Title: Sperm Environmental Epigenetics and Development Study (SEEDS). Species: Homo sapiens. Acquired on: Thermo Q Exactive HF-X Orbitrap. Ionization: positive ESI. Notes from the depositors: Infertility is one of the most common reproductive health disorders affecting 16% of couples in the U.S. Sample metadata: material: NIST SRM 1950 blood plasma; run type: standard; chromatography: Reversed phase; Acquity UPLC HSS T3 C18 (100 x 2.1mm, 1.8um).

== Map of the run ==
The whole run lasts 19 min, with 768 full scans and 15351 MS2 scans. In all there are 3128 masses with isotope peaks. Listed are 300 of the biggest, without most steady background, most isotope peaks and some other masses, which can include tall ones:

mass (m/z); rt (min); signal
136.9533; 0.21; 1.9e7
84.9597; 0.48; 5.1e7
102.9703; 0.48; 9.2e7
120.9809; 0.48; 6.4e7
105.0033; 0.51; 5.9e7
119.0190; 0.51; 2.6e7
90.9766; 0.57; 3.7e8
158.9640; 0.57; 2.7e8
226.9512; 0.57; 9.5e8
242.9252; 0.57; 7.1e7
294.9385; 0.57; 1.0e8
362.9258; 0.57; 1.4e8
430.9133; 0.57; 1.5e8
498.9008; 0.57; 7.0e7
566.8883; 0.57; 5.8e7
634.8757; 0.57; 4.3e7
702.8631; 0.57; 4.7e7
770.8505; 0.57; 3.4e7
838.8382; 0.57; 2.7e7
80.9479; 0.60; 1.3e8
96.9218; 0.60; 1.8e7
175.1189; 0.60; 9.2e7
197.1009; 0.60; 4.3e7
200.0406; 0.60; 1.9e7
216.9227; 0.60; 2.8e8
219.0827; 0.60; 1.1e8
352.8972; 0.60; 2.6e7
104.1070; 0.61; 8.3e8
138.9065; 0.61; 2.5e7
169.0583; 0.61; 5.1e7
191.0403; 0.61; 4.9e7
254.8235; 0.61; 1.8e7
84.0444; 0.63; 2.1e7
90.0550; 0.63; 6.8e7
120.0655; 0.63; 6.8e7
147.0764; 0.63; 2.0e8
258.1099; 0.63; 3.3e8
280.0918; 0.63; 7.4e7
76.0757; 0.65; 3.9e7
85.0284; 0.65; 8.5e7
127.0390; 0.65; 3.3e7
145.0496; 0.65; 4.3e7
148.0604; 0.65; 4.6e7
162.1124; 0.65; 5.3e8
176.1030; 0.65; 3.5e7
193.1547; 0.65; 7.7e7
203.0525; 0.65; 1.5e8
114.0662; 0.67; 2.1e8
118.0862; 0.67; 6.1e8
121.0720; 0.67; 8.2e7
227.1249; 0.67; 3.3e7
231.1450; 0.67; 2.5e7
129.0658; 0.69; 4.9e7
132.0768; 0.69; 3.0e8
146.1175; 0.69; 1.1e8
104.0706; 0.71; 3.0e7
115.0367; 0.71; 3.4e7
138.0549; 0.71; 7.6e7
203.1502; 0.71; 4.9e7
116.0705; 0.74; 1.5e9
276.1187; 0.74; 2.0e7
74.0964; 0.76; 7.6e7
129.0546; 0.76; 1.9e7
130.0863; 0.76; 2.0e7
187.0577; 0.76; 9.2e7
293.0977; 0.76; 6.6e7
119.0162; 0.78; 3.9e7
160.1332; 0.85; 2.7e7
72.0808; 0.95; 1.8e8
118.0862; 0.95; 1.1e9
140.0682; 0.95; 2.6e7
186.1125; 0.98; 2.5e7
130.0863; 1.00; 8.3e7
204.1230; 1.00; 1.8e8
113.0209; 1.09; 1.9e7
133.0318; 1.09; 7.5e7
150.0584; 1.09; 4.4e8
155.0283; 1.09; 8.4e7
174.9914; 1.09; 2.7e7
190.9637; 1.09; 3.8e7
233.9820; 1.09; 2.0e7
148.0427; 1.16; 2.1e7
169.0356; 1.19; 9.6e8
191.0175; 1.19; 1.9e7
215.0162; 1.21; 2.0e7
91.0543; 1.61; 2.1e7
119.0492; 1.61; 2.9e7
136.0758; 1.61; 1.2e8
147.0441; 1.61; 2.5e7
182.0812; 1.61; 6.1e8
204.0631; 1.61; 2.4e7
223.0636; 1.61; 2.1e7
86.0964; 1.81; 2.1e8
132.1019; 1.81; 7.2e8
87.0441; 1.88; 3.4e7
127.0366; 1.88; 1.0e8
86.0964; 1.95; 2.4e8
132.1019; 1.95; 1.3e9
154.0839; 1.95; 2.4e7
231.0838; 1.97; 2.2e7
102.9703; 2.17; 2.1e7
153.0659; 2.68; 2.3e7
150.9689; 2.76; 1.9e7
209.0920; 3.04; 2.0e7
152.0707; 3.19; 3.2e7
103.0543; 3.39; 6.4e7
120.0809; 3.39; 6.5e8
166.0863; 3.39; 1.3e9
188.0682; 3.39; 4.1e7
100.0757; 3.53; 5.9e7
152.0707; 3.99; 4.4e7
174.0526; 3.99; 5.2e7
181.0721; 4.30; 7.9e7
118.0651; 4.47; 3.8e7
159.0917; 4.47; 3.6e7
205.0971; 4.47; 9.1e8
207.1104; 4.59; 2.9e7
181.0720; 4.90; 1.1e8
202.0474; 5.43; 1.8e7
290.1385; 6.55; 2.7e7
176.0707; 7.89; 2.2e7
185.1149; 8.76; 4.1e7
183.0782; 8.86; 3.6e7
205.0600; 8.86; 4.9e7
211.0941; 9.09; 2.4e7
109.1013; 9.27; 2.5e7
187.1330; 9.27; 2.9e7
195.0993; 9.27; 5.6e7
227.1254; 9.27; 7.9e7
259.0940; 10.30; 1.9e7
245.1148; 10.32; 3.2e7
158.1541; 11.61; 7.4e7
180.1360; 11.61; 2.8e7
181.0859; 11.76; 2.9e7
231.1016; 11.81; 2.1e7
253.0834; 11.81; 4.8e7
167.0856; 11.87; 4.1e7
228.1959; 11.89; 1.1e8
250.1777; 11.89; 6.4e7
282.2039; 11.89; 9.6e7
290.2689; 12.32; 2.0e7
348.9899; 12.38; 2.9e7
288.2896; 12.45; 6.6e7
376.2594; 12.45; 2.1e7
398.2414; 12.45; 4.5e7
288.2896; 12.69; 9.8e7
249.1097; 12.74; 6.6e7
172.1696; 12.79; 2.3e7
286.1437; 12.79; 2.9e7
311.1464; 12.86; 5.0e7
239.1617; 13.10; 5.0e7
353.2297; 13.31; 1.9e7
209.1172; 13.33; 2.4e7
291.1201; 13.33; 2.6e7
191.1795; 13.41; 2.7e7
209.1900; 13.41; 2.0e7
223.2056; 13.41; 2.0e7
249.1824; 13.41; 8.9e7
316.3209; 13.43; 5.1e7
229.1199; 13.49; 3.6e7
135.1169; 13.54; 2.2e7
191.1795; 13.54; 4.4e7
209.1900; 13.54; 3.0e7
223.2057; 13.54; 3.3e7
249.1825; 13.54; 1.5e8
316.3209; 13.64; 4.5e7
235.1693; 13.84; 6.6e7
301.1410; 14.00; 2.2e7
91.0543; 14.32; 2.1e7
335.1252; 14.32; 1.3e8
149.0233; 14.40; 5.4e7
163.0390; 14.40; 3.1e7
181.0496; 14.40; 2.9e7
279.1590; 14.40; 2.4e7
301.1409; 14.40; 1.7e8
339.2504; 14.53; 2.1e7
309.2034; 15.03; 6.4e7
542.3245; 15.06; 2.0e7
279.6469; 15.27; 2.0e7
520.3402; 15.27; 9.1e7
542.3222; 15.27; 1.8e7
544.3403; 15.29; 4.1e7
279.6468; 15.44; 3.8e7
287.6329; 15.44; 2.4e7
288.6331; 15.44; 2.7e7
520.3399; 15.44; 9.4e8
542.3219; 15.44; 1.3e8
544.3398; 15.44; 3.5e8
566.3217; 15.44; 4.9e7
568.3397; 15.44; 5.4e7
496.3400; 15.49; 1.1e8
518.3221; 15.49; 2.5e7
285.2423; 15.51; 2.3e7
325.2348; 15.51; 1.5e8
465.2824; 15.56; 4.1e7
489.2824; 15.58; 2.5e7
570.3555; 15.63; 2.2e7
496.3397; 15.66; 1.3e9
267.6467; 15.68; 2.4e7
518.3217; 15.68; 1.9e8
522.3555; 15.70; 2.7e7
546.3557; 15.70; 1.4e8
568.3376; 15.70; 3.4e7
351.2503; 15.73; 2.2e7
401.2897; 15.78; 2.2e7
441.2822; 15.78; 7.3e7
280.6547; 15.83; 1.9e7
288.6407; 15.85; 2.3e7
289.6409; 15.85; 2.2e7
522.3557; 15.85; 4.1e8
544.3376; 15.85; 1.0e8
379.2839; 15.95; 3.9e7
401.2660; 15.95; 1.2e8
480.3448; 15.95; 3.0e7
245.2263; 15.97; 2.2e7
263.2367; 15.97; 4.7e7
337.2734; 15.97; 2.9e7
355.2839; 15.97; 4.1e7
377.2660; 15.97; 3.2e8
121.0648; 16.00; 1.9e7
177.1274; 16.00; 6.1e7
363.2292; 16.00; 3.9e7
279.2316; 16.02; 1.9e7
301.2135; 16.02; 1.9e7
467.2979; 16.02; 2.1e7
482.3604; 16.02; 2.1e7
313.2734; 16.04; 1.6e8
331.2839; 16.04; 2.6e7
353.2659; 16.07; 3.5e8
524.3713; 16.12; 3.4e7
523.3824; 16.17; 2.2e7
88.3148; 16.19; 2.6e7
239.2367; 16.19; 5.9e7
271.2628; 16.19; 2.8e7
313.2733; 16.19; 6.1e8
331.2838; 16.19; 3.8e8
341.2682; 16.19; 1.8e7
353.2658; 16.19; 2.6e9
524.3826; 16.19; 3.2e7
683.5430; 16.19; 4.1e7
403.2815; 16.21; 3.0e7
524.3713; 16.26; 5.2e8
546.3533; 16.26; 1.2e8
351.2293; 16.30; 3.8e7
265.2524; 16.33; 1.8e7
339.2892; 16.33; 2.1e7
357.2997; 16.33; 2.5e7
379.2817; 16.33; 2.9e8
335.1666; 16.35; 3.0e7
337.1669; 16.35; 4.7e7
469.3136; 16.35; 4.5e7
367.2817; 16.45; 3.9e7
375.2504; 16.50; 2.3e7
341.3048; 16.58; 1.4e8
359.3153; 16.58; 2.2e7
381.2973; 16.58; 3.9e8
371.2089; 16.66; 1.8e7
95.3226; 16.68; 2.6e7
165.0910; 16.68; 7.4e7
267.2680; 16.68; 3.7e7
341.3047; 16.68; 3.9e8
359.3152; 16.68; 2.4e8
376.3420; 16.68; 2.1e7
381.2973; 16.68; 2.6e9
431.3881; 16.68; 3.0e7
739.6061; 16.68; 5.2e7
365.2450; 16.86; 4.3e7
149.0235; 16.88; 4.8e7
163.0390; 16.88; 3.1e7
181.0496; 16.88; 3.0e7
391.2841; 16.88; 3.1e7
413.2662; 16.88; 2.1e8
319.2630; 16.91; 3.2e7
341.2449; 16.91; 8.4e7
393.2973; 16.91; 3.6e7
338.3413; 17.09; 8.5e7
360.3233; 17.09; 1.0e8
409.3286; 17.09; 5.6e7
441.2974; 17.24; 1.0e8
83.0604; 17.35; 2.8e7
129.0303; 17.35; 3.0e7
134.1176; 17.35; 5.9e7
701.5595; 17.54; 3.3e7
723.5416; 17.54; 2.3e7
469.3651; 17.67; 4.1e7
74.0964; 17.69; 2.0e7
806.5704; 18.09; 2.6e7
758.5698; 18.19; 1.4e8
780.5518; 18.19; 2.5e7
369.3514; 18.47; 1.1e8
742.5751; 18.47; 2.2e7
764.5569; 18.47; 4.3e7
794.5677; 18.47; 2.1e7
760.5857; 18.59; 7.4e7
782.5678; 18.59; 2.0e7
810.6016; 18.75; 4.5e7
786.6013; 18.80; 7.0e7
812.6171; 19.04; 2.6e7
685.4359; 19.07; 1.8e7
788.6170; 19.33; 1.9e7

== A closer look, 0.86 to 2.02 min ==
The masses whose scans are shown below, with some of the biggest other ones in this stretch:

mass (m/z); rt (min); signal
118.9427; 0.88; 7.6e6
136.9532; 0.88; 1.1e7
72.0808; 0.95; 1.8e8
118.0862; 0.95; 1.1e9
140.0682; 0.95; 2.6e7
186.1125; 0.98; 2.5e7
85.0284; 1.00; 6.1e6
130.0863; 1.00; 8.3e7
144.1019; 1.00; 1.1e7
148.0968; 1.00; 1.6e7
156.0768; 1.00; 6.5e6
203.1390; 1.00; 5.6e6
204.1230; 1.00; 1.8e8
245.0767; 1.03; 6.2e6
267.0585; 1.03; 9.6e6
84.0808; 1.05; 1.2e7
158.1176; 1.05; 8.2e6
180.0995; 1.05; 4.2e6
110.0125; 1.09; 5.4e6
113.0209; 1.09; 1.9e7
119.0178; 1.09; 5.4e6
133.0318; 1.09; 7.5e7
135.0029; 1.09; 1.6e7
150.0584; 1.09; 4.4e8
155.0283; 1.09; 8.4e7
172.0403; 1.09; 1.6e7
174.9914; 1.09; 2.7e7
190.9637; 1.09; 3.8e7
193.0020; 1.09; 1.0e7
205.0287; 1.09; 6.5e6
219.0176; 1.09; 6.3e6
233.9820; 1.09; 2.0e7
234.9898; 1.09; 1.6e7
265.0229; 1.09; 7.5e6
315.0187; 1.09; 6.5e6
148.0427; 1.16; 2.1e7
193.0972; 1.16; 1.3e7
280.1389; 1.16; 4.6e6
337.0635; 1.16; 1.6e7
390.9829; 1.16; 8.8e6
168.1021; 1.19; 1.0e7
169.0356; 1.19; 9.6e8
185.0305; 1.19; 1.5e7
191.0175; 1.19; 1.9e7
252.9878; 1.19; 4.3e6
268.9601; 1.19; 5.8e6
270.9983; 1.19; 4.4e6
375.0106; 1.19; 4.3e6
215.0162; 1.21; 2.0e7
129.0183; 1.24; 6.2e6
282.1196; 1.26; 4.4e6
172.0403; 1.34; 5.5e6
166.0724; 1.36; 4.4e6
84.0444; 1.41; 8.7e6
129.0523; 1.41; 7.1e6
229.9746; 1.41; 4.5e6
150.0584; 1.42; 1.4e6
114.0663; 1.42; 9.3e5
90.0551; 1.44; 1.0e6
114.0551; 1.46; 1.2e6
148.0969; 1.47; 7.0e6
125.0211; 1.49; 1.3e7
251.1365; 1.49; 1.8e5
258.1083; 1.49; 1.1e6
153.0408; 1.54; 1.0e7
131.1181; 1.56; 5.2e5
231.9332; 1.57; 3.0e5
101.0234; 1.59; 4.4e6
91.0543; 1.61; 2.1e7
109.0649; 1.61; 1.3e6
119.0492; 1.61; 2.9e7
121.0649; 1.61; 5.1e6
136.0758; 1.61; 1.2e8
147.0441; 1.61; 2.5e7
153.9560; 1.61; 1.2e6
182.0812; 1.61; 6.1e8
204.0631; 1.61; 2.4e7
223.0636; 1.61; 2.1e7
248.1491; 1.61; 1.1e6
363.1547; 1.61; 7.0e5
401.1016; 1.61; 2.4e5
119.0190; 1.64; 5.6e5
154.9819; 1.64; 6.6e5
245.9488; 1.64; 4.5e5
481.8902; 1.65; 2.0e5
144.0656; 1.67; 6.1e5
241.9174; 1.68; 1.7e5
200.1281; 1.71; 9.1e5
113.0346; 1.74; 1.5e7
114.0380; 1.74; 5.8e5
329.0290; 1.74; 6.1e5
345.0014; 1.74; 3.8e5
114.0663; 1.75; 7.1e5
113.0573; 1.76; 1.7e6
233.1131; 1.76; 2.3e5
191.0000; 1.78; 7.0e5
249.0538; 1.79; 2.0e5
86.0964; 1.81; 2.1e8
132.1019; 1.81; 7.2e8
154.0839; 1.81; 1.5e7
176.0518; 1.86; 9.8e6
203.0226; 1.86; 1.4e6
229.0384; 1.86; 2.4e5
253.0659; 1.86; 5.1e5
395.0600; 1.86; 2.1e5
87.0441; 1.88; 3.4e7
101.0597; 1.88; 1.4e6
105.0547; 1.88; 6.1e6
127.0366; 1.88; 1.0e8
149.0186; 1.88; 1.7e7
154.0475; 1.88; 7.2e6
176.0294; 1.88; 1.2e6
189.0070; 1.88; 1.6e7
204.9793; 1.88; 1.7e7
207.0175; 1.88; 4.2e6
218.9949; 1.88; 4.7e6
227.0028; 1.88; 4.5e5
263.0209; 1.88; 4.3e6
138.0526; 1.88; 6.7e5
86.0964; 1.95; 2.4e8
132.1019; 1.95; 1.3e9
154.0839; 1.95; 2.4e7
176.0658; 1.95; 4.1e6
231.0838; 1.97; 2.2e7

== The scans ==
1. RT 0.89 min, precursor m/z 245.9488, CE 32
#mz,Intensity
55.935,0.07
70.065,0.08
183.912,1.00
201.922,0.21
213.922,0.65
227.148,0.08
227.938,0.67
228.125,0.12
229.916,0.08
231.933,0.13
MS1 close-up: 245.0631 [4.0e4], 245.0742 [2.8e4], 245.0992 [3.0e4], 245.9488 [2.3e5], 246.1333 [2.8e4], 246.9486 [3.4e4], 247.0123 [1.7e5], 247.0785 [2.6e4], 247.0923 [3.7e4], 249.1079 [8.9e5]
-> Reads as inorganic or metal-containing ion.

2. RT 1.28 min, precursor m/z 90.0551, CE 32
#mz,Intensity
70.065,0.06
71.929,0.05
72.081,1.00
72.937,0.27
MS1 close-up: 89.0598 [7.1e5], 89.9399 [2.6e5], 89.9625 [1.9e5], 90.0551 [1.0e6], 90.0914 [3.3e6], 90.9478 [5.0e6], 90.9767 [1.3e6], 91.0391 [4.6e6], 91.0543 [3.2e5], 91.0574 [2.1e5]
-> Formula: undetermined. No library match. The spectrum may be mixed.

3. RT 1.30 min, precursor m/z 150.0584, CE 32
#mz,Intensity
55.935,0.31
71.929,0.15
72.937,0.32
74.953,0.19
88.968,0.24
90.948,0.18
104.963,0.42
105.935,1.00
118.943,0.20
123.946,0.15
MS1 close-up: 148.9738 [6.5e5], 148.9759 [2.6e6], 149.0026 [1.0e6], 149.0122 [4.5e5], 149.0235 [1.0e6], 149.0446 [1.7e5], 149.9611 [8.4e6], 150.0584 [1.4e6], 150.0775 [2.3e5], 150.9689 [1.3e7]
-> Ion formula C5H12NO2S+; adduct and structure open. Much of the strong signal is not assigned to this ion. The spectrum may be mixed.

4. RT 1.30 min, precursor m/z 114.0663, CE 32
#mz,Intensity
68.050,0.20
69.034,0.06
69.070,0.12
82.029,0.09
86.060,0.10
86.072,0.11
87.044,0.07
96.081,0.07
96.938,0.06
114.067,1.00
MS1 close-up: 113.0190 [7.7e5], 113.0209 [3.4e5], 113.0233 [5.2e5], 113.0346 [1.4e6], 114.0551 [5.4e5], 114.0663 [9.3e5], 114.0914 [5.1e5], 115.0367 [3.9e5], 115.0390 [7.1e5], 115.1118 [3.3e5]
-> Ion formula C4H8N3O+; adduct and structure open. The spectrum may be mixed.

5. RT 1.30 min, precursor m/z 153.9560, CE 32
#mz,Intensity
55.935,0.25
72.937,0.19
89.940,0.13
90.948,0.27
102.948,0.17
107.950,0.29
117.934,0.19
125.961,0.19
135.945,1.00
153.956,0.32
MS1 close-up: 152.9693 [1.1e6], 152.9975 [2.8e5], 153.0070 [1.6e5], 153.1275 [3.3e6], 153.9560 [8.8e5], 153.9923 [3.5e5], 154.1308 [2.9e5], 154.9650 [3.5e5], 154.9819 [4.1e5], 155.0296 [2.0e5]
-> Reads as inorganic or metal-containing ion. The spectrum may be mixed.

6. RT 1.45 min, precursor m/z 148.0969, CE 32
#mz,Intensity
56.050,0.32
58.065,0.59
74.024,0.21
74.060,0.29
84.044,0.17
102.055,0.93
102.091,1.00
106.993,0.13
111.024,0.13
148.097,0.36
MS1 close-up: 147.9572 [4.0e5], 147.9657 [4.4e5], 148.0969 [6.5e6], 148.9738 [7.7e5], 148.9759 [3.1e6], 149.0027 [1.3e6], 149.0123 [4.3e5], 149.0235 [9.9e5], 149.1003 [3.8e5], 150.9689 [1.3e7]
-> Ion formula C6H14NO3+; adduct and structure open. Likely class: Carboxylic acids and derivatives.
Fragment ions: 56.050 C3H6N+; 58.065 C3H8N+; 74.024 C2H4NO2+; 74.060 C3H8NO+; 84.044 C4H6NO+; 102.055 C4H8NO2+; 102.091 C5H12NO+; 148.097 precursor

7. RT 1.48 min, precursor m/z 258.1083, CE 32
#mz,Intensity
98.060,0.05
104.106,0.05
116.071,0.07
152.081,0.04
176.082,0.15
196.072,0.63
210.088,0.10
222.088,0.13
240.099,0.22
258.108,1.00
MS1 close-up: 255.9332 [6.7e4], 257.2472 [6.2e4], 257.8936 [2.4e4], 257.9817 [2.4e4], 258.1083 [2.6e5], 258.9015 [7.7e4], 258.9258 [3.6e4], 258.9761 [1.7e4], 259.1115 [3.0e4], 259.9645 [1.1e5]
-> C10H16N3O5+; most likely C10H15N3O5 as [M+H]+. No structure assigned.
Fragment ions: 98.060 C5H8NO+; 116.071 C5H10NO2+; 152.081 C7H10N3O+; 176.082 C9H10N3O+; 196.072 C8H10N3O3+; 210.088 C9H12N3O3+; 222.088 C10H12N3O3+; 240.099 C10H14N3O4+; 258.108 precursor

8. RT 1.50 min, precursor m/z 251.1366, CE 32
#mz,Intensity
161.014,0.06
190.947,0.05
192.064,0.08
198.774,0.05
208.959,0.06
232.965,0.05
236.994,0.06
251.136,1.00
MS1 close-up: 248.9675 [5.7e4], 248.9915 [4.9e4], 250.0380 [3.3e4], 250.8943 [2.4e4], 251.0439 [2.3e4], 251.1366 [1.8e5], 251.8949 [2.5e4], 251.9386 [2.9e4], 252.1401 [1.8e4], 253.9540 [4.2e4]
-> Ion formula C11H20N2NaO3+; adduct and structure open. This ion alone may not settle the call.

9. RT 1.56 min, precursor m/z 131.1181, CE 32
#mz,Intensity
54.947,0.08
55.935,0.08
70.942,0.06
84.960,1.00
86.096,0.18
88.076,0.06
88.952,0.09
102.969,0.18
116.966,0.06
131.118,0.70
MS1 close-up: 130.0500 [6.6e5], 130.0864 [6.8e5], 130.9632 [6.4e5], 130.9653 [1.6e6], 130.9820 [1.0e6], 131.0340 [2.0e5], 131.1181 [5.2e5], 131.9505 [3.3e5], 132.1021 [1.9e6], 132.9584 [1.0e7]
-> Reads as inorganic or metal-containing ion. The spectrum may be mixed.

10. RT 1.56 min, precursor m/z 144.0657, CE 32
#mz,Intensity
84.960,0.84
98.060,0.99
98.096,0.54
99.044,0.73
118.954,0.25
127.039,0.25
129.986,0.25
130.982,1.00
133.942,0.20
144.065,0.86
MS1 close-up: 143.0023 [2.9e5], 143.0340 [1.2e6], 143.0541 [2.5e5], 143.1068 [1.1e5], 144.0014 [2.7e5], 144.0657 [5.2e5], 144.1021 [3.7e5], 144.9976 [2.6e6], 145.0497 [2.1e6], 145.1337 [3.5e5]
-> Ion formula C6H10NO3+; adduct and structure open. A better scan would help confirm this. The spectrum may be mixed.

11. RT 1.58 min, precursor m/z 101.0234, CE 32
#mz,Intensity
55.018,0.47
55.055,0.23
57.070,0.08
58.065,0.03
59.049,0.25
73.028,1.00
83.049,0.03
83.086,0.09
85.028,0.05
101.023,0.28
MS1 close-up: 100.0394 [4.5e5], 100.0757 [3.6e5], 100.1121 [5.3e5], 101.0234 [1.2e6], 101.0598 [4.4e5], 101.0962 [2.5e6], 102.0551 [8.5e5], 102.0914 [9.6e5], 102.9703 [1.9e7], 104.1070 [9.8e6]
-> Ion formula C4H5O3+; adduct and structure open.
Fragment ions: 55.018 C3H3O+; 73.028 C3H5O2+; 101.023 precursor

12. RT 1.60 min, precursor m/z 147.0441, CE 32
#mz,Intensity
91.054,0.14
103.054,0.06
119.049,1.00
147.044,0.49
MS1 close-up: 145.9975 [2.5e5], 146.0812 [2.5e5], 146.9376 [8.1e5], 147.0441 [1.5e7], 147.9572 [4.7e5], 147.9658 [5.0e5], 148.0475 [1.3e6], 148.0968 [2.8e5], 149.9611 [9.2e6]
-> Ion formula C9H7O2+; adduct and structure open. May be an in-source fragment.
Fragment ions: 91.054 C7H7+; 103.054 C8H7+; 119.049 C8H7O+; 147.044 precursor

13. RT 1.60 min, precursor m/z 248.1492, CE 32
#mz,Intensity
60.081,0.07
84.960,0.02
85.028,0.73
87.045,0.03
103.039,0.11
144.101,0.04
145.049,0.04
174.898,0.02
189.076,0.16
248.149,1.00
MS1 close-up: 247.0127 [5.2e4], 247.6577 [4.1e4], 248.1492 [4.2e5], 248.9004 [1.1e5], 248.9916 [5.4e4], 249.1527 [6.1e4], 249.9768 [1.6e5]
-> Lipid CAR 4:0;O (C11H21NO5, [M+H]+), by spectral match. Compound class: acylcarnitine.
Fragment ions: 60.081 C3H10N+; 85.028 C4H5O2+; 103.039 C4H7O3+; 144.101 C7H14NO2+; 189.076 C8H13O5+; 248.149 precursor

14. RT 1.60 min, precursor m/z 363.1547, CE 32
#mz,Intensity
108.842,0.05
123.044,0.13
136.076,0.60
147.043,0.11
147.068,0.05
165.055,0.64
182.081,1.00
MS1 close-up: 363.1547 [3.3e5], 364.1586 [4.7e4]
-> Ion formula C18H23N2O6+; adduct and structure open. Likely class: Carboxylic acids and derivatives.
Fragment ions: 123.044 C7H7O2+; 136.076 C8H10NO+; 147.043 C9H7O2+; 165.055 C9H9O3+; 182.081 C9H12NO3+

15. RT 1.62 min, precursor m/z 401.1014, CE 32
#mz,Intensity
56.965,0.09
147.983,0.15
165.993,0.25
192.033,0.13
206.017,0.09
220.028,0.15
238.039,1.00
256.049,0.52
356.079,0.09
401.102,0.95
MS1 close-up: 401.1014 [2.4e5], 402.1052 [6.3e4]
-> Tentative formulas, best first: C16H21N2O8S+, score 0.75. The first would be C16H20N2O8S as [M+H]+. If C16H21N2O8S+: fragment formulas: 356.079 C15H18NO7S+, 256.049 C7H14NO7S+, 238.039 C7H12NO6S+, 220.028 C7H10NO5S+, 192.033 C6H10NO4S+. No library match.

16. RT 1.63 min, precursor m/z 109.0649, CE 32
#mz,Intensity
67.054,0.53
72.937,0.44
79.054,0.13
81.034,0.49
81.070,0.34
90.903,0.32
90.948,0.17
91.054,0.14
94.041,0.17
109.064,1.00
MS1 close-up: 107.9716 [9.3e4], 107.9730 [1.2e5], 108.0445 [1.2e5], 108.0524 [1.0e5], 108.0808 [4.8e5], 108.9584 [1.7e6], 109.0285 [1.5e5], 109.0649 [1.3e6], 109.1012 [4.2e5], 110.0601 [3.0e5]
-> C7H9O+; most likely C7H8O as [M+H]+. No structure assigned. The spectrum may be mixed.
Fragment ions: 67.054 C5H7+; 79.054 C6H7+; 81.034 C5H5O+; 81.070 C6H9+; 91.054 C7H7+; 94.041 C6H6O+•; 109.064 precursor

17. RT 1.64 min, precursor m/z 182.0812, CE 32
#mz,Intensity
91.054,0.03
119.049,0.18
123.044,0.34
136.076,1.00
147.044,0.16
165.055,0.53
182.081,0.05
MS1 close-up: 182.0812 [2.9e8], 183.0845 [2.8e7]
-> Putatively Tyrosine (C9H11NO3, [M+H]+): NC(Cc1ccc(O)cc1)C(=O)O Regioisomers cannot be ruled out by MS2.
Fragment ions: 91.054 C7H7+; 119.049 C8H7O+; 123.044 C7H7O2+; 136.076 C8H10NO+; 147.044 C9H7O2+; 165.055 C9H9O3+; 182.081 precursor

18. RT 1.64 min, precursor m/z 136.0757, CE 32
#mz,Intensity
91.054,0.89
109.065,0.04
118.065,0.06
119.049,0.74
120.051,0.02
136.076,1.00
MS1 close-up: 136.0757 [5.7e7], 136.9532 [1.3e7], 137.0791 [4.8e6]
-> Comes out with scan 17, whose fragments include this mass, so it may be a piece broken off in the ion source. Going by this scan only: Ion formula C8H10NO+; adduct and structure open. May be an in-source fragment.
Fragment ions: 91.054 C7H7+; 109.065 C7H9O+; 118.065 C8H8N+; 119.049 C8H7O+; 136.076 precursor

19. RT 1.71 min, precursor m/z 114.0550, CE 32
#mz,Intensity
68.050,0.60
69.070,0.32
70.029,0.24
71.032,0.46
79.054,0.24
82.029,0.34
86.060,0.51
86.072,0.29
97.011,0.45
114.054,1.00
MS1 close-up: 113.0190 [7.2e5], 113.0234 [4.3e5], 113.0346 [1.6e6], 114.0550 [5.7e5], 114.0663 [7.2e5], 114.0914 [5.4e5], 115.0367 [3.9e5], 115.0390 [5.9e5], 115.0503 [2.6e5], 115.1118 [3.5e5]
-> C5H8NO2+; most likely C5H7NO2 as [M+H]+. No structure assigned. The spectrum may be mixed.
Fragment ions: 68.050 C4H6N+; 70.029 C3H4NO+; 82.029 C4H4NO+; 86.060 C4H8NO+; 114.054 precursor

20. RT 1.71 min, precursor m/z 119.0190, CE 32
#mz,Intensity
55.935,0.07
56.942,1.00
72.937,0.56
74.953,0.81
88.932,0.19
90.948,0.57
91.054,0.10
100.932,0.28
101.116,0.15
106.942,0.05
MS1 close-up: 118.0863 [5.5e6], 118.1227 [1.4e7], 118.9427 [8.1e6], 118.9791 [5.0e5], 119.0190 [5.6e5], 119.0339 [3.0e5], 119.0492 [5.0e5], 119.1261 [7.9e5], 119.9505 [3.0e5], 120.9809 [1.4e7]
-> Reads as inorganic or metal-containing ion. The spectrum may be mixed.

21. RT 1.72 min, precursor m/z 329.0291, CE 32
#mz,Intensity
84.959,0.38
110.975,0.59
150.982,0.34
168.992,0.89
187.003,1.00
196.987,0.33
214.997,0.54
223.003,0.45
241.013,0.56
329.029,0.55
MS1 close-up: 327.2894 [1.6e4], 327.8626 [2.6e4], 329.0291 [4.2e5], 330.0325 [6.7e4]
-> Probably not a sample metabolite as such: calcium adduct ion, CaC10H13N2O8+.

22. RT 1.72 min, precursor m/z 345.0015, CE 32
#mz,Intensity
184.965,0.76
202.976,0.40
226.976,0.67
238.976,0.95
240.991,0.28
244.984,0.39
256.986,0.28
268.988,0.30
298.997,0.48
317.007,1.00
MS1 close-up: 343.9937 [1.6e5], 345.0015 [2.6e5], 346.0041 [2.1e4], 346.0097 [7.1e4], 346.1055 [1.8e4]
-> Reads as inorganic or metal-containing ion.

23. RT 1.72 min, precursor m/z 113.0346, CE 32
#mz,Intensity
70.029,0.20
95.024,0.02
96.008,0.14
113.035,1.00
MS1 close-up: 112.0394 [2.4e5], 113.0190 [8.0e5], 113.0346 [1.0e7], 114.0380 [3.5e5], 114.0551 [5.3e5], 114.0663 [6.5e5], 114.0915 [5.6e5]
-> Likely Uracil, O=c1cc[nH]c(=O)[nH]1 or a close isomer (C4H4N2O2, [M+H]+). Likely class: Diazines.
Chance of each structure for C4H4N2O2 [M+H]+: Uracil, O=c1cc[nH]c(=O)[nH]1 (43%); something else (57%)
Fragment ions: 70.029 C3H4NO+; 95.024 C4H3N2O+; 96.008 C4H2NO2+; 113.035 precursor

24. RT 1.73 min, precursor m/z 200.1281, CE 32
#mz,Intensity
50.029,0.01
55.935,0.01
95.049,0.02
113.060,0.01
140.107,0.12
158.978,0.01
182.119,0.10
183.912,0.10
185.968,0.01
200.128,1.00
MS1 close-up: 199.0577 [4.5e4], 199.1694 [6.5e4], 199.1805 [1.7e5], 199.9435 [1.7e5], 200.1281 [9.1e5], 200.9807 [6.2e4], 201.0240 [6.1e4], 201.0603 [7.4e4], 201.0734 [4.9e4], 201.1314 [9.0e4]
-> C10H18NO3+; most likely C10H17NO3 as [M+H]+. No structure assigned.
Chance of each structure for C10H17NO3 [M+H]+: 2-(1-morpholin-4-ylcyclobutyl)acetic acid, O=C(O)CC1(N2CCOCC2)CCC1 (28%); something else (72%)
Fragment ions: 95.049 C6H7O+; 113.060 C6H9O2+; 140.107 C8H14NO+; 182.119 C10H16NO2+; 200.128 precursor

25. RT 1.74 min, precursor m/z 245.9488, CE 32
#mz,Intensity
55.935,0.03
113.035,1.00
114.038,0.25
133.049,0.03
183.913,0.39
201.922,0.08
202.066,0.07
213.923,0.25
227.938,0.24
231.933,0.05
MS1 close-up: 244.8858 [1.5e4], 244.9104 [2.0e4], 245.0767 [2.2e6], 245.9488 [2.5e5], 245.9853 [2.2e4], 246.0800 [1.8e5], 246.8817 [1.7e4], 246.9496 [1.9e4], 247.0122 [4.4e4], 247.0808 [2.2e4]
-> Reads as inorganic or metal-containing ion.

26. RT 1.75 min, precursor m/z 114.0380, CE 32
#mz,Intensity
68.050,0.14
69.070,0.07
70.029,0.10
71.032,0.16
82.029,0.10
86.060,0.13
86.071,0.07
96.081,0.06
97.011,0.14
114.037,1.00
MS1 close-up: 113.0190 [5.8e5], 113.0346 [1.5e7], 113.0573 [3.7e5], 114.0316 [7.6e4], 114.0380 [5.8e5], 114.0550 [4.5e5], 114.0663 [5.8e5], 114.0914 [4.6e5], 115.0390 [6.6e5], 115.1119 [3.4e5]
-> Ion formula C4H5N2O2+; adduct and structure open. What was isolated is the M+1 isotope of that ion. The spectrum may be mixed.

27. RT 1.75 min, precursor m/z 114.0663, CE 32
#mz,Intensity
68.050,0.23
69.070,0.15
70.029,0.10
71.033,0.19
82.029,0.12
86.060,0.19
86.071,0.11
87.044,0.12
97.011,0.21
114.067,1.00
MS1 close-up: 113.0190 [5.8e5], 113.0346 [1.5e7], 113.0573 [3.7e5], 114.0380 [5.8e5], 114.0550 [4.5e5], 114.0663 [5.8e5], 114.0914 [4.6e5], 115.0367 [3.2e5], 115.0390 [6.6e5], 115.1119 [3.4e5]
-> Best ion formula, uncertain: C4H8N3O+. The spectrum may be mixed.

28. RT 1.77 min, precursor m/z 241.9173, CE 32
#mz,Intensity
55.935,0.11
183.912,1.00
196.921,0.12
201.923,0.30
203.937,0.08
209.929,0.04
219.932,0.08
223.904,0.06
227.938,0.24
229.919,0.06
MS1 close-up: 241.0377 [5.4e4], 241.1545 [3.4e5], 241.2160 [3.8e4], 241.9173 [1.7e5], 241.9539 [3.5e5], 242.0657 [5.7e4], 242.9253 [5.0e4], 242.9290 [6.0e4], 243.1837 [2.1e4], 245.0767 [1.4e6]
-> Reads as inorganic or metal-containing ion. The spectrum may be mixed.

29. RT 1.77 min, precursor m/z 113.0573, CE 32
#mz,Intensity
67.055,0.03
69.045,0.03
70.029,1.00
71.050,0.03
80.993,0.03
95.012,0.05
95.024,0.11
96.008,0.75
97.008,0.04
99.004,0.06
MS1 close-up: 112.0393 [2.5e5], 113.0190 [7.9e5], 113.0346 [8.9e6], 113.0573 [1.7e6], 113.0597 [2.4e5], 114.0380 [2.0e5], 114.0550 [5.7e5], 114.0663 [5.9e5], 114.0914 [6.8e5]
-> Low-mass fragments fit 70.029 C3H4NO+. Formula: undetermined. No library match. The spectrum may be mixed.

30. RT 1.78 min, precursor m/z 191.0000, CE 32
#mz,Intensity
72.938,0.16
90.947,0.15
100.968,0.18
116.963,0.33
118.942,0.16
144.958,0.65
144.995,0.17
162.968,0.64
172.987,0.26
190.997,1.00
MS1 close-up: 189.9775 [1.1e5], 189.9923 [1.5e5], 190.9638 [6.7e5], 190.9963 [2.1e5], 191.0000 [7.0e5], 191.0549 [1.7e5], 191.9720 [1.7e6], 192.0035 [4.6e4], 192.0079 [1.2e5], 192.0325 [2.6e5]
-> Reads as inorganic or metal-containing ion. The spectrum may be mixed.

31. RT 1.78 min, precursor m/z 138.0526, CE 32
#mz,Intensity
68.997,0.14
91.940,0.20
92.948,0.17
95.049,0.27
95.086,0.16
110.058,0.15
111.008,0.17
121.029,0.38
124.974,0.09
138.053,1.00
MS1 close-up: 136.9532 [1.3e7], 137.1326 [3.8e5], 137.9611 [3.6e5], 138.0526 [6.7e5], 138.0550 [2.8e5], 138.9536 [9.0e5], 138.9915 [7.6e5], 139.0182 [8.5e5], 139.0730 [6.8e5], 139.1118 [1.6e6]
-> Losses from the precursor: CO to 110.058. Low-mass fragments fit 95.049 C6H7O+. Formula: undetermined. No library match. The spectrum may be mixed.

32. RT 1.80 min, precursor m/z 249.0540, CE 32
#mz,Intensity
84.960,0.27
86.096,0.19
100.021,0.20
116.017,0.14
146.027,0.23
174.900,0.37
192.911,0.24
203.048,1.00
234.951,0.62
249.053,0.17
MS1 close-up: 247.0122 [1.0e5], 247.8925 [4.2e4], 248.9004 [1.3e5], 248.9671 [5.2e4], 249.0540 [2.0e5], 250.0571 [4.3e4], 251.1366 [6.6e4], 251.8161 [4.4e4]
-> C8H13N2O5S+; most likely C8H12N2O5S as [M+H]+. No structure assigned. A better scan would help confirm this.
Chance of each structure for C8H12N2O5S [M+H]+: CC1(C(=O)O)NC(C(=O)NCC(=O)O)CS1 (in silico) (10%); O=C(O)CNC(=O)C1CSCC(C(=O)O)N1 (in silico) (8%); something else (82%)
Fragment ions: 86.096 C5H12N+; 100.021 C4H6NS+; 116.017 C4H6NOS+; 146.027 C5H8NO2S+; 203.048 C7H11N2O3S+; 249.053 precursor

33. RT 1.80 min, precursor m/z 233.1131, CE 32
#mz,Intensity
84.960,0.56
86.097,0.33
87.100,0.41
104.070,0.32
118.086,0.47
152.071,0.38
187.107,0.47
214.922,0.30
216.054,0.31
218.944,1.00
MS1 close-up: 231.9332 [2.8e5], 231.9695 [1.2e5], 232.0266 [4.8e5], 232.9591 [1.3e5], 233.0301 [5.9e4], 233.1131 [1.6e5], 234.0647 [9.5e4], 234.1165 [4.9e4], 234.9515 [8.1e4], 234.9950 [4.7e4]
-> Losses from the precursor: CH2O2 to 187.107, C5H7NO3 to 104.070. Low-mass fragments fit 104.070 C4H10NO2+. Formula: undetermined. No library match. The spectrum may be mixed.

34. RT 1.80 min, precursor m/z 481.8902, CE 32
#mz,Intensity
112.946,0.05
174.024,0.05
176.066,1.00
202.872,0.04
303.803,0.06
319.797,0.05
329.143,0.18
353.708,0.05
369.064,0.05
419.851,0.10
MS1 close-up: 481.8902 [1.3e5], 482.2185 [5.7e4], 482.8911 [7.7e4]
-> Reads as inorganic or metal-containing ion. A better scan would help confirm this.

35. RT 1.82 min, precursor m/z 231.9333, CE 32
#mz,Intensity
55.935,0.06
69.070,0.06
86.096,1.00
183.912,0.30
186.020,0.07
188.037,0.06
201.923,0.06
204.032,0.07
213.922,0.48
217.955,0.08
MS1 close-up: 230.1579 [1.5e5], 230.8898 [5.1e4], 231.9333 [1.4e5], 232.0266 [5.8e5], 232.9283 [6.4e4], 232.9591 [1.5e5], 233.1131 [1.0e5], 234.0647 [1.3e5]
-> Probably not a sample metabolite as such: iron adduct ion, FeC5H5N2O3Cl+. The spectrum may be mixed.

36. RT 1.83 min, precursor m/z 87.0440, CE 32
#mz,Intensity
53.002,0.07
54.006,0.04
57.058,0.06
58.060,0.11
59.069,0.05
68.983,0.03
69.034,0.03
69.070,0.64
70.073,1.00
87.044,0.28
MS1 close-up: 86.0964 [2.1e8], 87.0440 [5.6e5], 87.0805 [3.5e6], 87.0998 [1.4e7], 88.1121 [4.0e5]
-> C4H7O2+; most likely C4H6O2 as [M+H]+. No structure assigned. The spectrum may be mixed.

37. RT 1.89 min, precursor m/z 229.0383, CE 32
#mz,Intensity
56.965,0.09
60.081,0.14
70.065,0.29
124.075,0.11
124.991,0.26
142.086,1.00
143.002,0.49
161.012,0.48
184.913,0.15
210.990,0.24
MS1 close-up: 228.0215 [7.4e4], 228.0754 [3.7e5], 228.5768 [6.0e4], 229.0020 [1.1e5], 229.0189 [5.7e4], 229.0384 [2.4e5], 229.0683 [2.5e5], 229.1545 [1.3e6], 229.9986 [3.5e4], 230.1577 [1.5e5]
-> Low-mass fragments fit 70.065 C4H8N+. Possible markers: 70.065 (proline immonium). Formula: undetermined. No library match. The spectrum may be mixed.

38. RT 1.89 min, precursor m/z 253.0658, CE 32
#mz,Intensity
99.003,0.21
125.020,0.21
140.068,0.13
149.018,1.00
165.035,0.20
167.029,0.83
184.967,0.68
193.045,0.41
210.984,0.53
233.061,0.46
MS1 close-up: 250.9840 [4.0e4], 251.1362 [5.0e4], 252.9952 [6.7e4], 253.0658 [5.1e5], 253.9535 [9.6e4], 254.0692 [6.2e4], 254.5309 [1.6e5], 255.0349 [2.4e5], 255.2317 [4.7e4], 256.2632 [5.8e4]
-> Losses from the precursor: C2H4O2 to 193.045. Formula: undetermined. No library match.

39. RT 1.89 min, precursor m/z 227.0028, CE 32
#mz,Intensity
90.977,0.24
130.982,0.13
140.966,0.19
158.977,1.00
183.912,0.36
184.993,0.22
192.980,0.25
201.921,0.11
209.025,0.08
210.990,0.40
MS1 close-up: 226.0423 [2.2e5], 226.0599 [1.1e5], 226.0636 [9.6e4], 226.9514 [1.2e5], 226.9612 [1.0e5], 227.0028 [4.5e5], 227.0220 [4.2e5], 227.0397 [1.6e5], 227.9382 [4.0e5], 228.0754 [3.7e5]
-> Reads as inorganic or metal-containing ion. The spectrum may be mixed.

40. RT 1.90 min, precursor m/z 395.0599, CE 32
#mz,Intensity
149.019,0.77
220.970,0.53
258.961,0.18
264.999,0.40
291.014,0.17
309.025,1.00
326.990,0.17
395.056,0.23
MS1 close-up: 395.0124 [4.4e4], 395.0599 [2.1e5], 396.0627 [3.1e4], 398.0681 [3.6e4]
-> Formula: undetermined. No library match.

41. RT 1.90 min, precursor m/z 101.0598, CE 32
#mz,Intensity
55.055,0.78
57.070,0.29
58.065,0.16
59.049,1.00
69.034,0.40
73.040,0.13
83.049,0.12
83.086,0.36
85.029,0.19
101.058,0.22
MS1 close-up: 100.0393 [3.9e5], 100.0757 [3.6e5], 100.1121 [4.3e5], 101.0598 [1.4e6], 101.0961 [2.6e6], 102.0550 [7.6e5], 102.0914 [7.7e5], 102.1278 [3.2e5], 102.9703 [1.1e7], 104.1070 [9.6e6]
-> C5H9O2+; most likely C5H8O2 as [M+H]+. No structure assigned.
Chance of each structure for C5H8O2 [M+H]+: Acetylacetone, CC(=O)CC(C)=O (53%); Tiglic acid, CC=C(C)C(=O)O (4%); 4-pentenoic acid, C=CCCC(=O)O (3%); 3,3-Dimethylacrylic acid, CC(C)=CC(=O)O (3%); something else (37%)
Fragment ions: 55.055 C4H7+; 57.070 C4H9+; 59.049 C3H7O+; 69.034 C4H5O+; 83.049 C5H7O+; 85.029 C4H5O2+

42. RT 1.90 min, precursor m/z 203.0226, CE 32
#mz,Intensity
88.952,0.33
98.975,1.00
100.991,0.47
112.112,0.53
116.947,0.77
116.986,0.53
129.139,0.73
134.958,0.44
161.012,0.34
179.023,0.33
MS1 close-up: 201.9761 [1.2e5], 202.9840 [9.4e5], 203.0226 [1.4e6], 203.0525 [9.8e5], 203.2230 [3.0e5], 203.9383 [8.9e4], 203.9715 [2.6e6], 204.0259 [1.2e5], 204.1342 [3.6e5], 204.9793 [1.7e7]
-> Losses from the precursor: C2H2O to 161.012. Formula: undetermined. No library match. The spectrum may be mixed.

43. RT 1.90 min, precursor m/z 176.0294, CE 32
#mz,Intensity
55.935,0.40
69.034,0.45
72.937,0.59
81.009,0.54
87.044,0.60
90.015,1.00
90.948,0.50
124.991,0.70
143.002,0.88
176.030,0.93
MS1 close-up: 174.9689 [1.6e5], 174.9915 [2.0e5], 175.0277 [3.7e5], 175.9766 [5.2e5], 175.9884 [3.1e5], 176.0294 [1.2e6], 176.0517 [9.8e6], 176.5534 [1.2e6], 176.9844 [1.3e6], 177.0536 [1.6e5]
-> Formula: undetermined. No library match. The spectrum may be mixed.

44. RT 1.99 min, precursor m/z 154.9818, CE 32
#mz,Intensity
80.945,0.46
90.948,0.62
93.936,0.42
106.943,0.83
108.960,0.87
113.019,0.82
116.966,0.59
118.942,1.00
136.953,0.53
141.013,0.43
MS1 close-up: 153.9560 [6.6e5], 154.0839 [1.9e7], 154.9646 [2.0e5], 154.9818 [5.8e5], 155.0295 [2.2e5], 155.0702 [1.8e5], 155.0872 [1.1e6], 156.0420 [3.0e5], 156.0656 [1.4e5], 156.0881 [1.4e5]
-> Reads as inorganic or metal-containing ion. The spectrum may be mixed.

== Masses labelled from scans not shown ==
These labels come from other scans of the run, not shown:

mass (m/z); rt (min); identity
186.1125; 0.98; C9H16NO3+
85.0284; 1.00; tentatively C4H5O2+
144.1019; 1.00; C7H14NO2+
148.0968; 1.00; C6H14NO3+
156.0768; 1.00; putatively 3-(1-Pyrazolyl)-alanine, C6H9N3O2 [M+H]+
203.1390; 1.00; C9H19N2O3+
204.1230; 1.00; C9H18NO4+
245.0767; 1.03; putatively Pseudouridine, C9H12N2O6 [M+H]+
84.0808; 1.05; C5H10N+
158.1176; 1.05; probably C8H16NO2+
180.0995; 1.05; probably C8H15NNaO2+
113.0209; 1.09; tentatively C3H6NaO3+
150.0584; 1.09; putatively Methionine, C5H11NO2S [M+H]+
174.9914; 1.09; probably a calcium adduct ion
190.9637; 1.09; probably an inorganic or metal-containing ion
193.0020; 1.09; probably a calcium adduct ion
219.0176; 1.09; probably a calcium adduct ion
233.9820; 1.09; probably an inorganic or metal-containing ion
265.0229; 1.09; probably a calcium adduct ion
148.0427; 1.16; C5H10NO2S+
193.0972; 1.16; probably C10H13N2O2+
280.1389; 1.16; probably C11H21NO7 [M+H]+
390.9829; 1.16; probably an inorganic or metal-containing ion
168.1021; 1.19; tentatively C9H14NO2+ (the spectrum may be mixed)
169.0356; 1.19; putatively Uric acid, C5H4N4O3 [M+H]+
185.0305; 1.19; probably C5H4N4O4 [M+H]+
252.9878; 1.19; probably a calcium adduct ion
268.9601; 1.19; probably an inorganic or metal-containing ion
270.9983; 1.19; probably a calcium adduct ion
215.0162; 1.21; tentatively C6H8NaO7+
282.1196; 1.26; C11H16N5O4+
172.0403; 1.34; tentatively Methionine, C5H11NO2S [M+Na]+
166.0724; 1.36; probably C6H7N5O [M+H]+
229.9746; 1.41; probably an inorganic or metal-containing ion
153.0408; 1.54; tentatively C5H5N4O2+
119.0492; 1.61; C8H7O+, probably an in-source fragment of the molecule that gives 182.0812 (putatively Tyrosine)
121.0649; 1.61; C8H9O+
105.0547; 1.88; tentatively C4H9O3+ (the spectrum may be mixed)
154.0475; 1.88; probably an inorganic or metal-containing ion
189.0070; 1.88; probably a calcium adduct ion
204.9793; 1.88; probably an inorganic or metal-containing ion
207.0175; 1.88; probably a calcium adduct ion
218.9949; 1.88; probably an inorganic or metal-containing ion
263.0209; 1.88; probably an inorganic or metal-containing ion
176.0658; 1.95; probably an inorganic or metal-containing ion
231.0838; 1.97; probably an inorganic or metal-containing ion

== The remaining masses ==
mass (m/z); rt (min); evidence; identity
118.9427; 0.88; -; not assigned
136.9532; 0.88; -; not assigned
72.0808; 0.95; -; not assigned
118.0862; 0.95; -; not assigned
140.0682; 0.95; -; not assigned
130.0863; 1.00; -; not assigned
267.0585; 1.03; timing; probably [M+Na]+ of the molecule that gives 245.0767 (putatively Pseudouridine)
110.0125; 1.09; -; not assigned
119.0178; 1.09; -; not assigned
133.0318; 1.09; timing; probably [M+H-NH3]+ of the molecule that gives 150.0584 (putatively Methionine)
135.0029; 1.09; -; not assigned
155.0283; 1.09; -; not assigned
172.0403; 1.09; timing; probably [M+Na]+ of the molecule that gives 150.0584 (putatively Methionine)
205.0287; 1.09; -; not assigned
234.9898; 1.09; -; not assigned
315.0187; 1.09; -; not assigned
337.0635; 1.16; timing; probably [2M+H]+ of the molecule that gives 169.0356 (putatively Uric acid)
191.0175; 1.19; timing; probably [M+Na]+ of the molecule that gives 169.0356 (putatively Uric acid)
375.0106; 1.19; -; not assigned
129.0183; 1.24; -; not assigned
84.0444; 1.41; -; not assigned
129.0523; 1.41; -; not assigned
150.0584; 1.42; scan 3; probably C5H12NO2S+ (the spectrum may be mixed)
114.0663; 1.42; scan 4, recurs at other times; probably C4H8N3O+ (the spectrum may be mixed) (perhaps background, or a peak's tail)
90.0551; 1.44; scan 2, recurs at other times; not assigned (perhaps background, or a peak's tail)
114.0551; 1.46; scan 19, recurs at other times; probably C5H7NO2 [M+H]+ (the spectrum may be mixed) (perhaps background, or a peak's tail)
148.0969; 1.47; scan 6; C6H14NO3+
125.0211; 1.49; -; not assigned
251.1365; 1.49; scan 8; probably C11H20N2NaO3+
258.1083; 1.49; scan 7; probably C10H15N3O5 [M+H]+
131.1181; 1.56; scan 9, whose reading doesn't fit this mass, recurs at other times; not assigned (perhaps background, or a peak's tail)
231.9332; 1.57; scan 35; probably an iron adduct ion
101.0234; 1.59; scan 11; C4H5O3+
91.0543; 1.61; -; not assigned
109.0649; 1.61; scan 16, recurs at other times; probably C7H8O [M+H]+ (the spectrum may be mixed) (perhaps background, or a peak's tail)
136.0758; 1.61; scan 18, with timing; C8H10NO+, probably an in-source fragment of the molecule that gives 182.0812 (putatively Tyrosine)
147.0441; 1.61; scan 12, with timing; C9H7O2+, probably an in-source fragment of the molecule that gives 182.0812 (putatively Tyrosine)
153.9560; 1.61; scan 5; probably an inorganic or metal-containing ion
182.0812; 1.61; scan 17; putatively Tyrosine, C9H11NO3 [M+H]+
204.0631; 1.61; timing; probably [M+Na]+ of the molecule that gives 182.0812 (putatively Tyrosine)
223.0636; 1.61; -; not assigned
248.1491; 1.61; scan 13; putatively CAR 4:0;O, C11H21NO5 [M+H]+
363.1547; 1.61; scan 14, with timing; probably [2M+H]+ of the molecule that gives 182.0812 (putatively Tyrosine)
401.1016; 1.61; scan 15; not assigned
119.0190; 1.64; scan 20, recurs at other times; probably an inorganic or metal-containing ion (perhaps background, or a peak's tail)
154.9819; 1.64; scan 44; probably an inorganic or metal-containing ion
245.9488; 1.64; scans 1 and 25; probably an inorganic or metal-containing ion
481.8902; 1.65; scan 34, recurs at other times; probably an inorganic or metal-containing ion (perhaps background, or a peak's tail)
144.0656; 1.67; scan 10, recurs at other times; probably C6H10NO3+ (the spectrum may be mixed) (perhaps background, or a peak's tail)
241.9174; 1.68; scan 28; probably an inorganic or metal-containing ion
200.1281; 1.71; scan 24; probably C10H17NO3 [M+H]+
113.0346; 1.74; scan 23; likely Uracil or an isomer, C4H4N2O2 [M+H]+
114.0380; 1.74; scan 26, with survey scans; probably an isotope peak of 113.0346
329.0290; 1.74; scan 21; probably a calcium adduct ion
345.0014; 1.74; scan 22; probably an inorganic or metal-containing ion
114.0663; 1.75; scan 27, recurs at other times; tentatively C4H8N3O+ (the spectrum may be mixed) (perhaps background, or a peak's tail)
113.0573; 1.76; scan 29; not assigned
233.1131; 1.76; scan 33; not assigned
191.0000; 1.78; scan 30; probably an inorganic or metal-containing ion
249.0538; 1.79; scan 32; probably C8H12N2O5S [M+H]+
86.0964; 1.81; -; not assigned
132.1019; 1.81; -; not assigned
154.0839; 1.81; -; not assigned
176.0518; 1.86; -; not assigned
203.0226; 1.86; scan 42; not assigned
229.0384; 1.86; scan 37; not assigned
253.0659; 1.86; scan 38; not assigned
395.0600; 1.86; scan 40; not assigned
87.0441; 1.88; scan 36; probably C4H6O2 [M+H]+ (the spectrum may be mixed)
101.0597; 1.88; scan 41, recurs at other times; probably C5H8O2 [M+H]+ (perhaps background, or a peak's tail)
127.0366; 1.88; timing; probably [M+Na]+ of the molecule that gives 105.0547 (tentatively C4H8O3)
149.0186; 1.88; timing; probably [M+2Na-H]+ of the molecule that gives 105.0547 (tentatively C4H8O3)
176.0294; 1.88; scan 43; not assigned
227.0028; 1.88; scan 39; probably an inorganic or metal-containing ion
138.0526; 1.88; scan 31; not assigned
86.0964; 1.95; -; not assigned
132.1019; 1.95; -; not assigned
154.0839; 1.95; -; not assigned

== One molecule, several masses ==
- At 1.03 min, 2 masses probably come from one molecule, putatively Pseudouridine (C9H12N2O6): 245.0767 [M+H]+ and 267.0585 [M+Na]+.
- At 1.09 min, 3 masses probably come from one molecule, putatively Methionine (C5H11NO2S): 150.0584 [M+H]+, 172.0403 [M+Na]+ and 133.0318 [M+H-NH3]+.
- At 1.19 min, 3 masses probably come from one molecule, putatively Uric acid (C5H4N4O3): 169.0356 [M+H]+, 191.0175 [M+Na]+ and 337.0635 [2M+H]+.
- At 1.61 min, 6 masses probably come from one molecule, putatively Tyrosine (C9H11NO3): 182.0812 [M+H]+, 204.0631 [M+Na]+, 363.1547 [2M+H]+, 119.0492 fragment, 136.0758 fragment and 147.0441 fragment.
- At 1.88 min, 3 masses probably come from one molecule, C4H8O3: 105.0547 [M+H]+, 127.0366 [M+Na]+ and 149.0186 [M+2Na-H]+.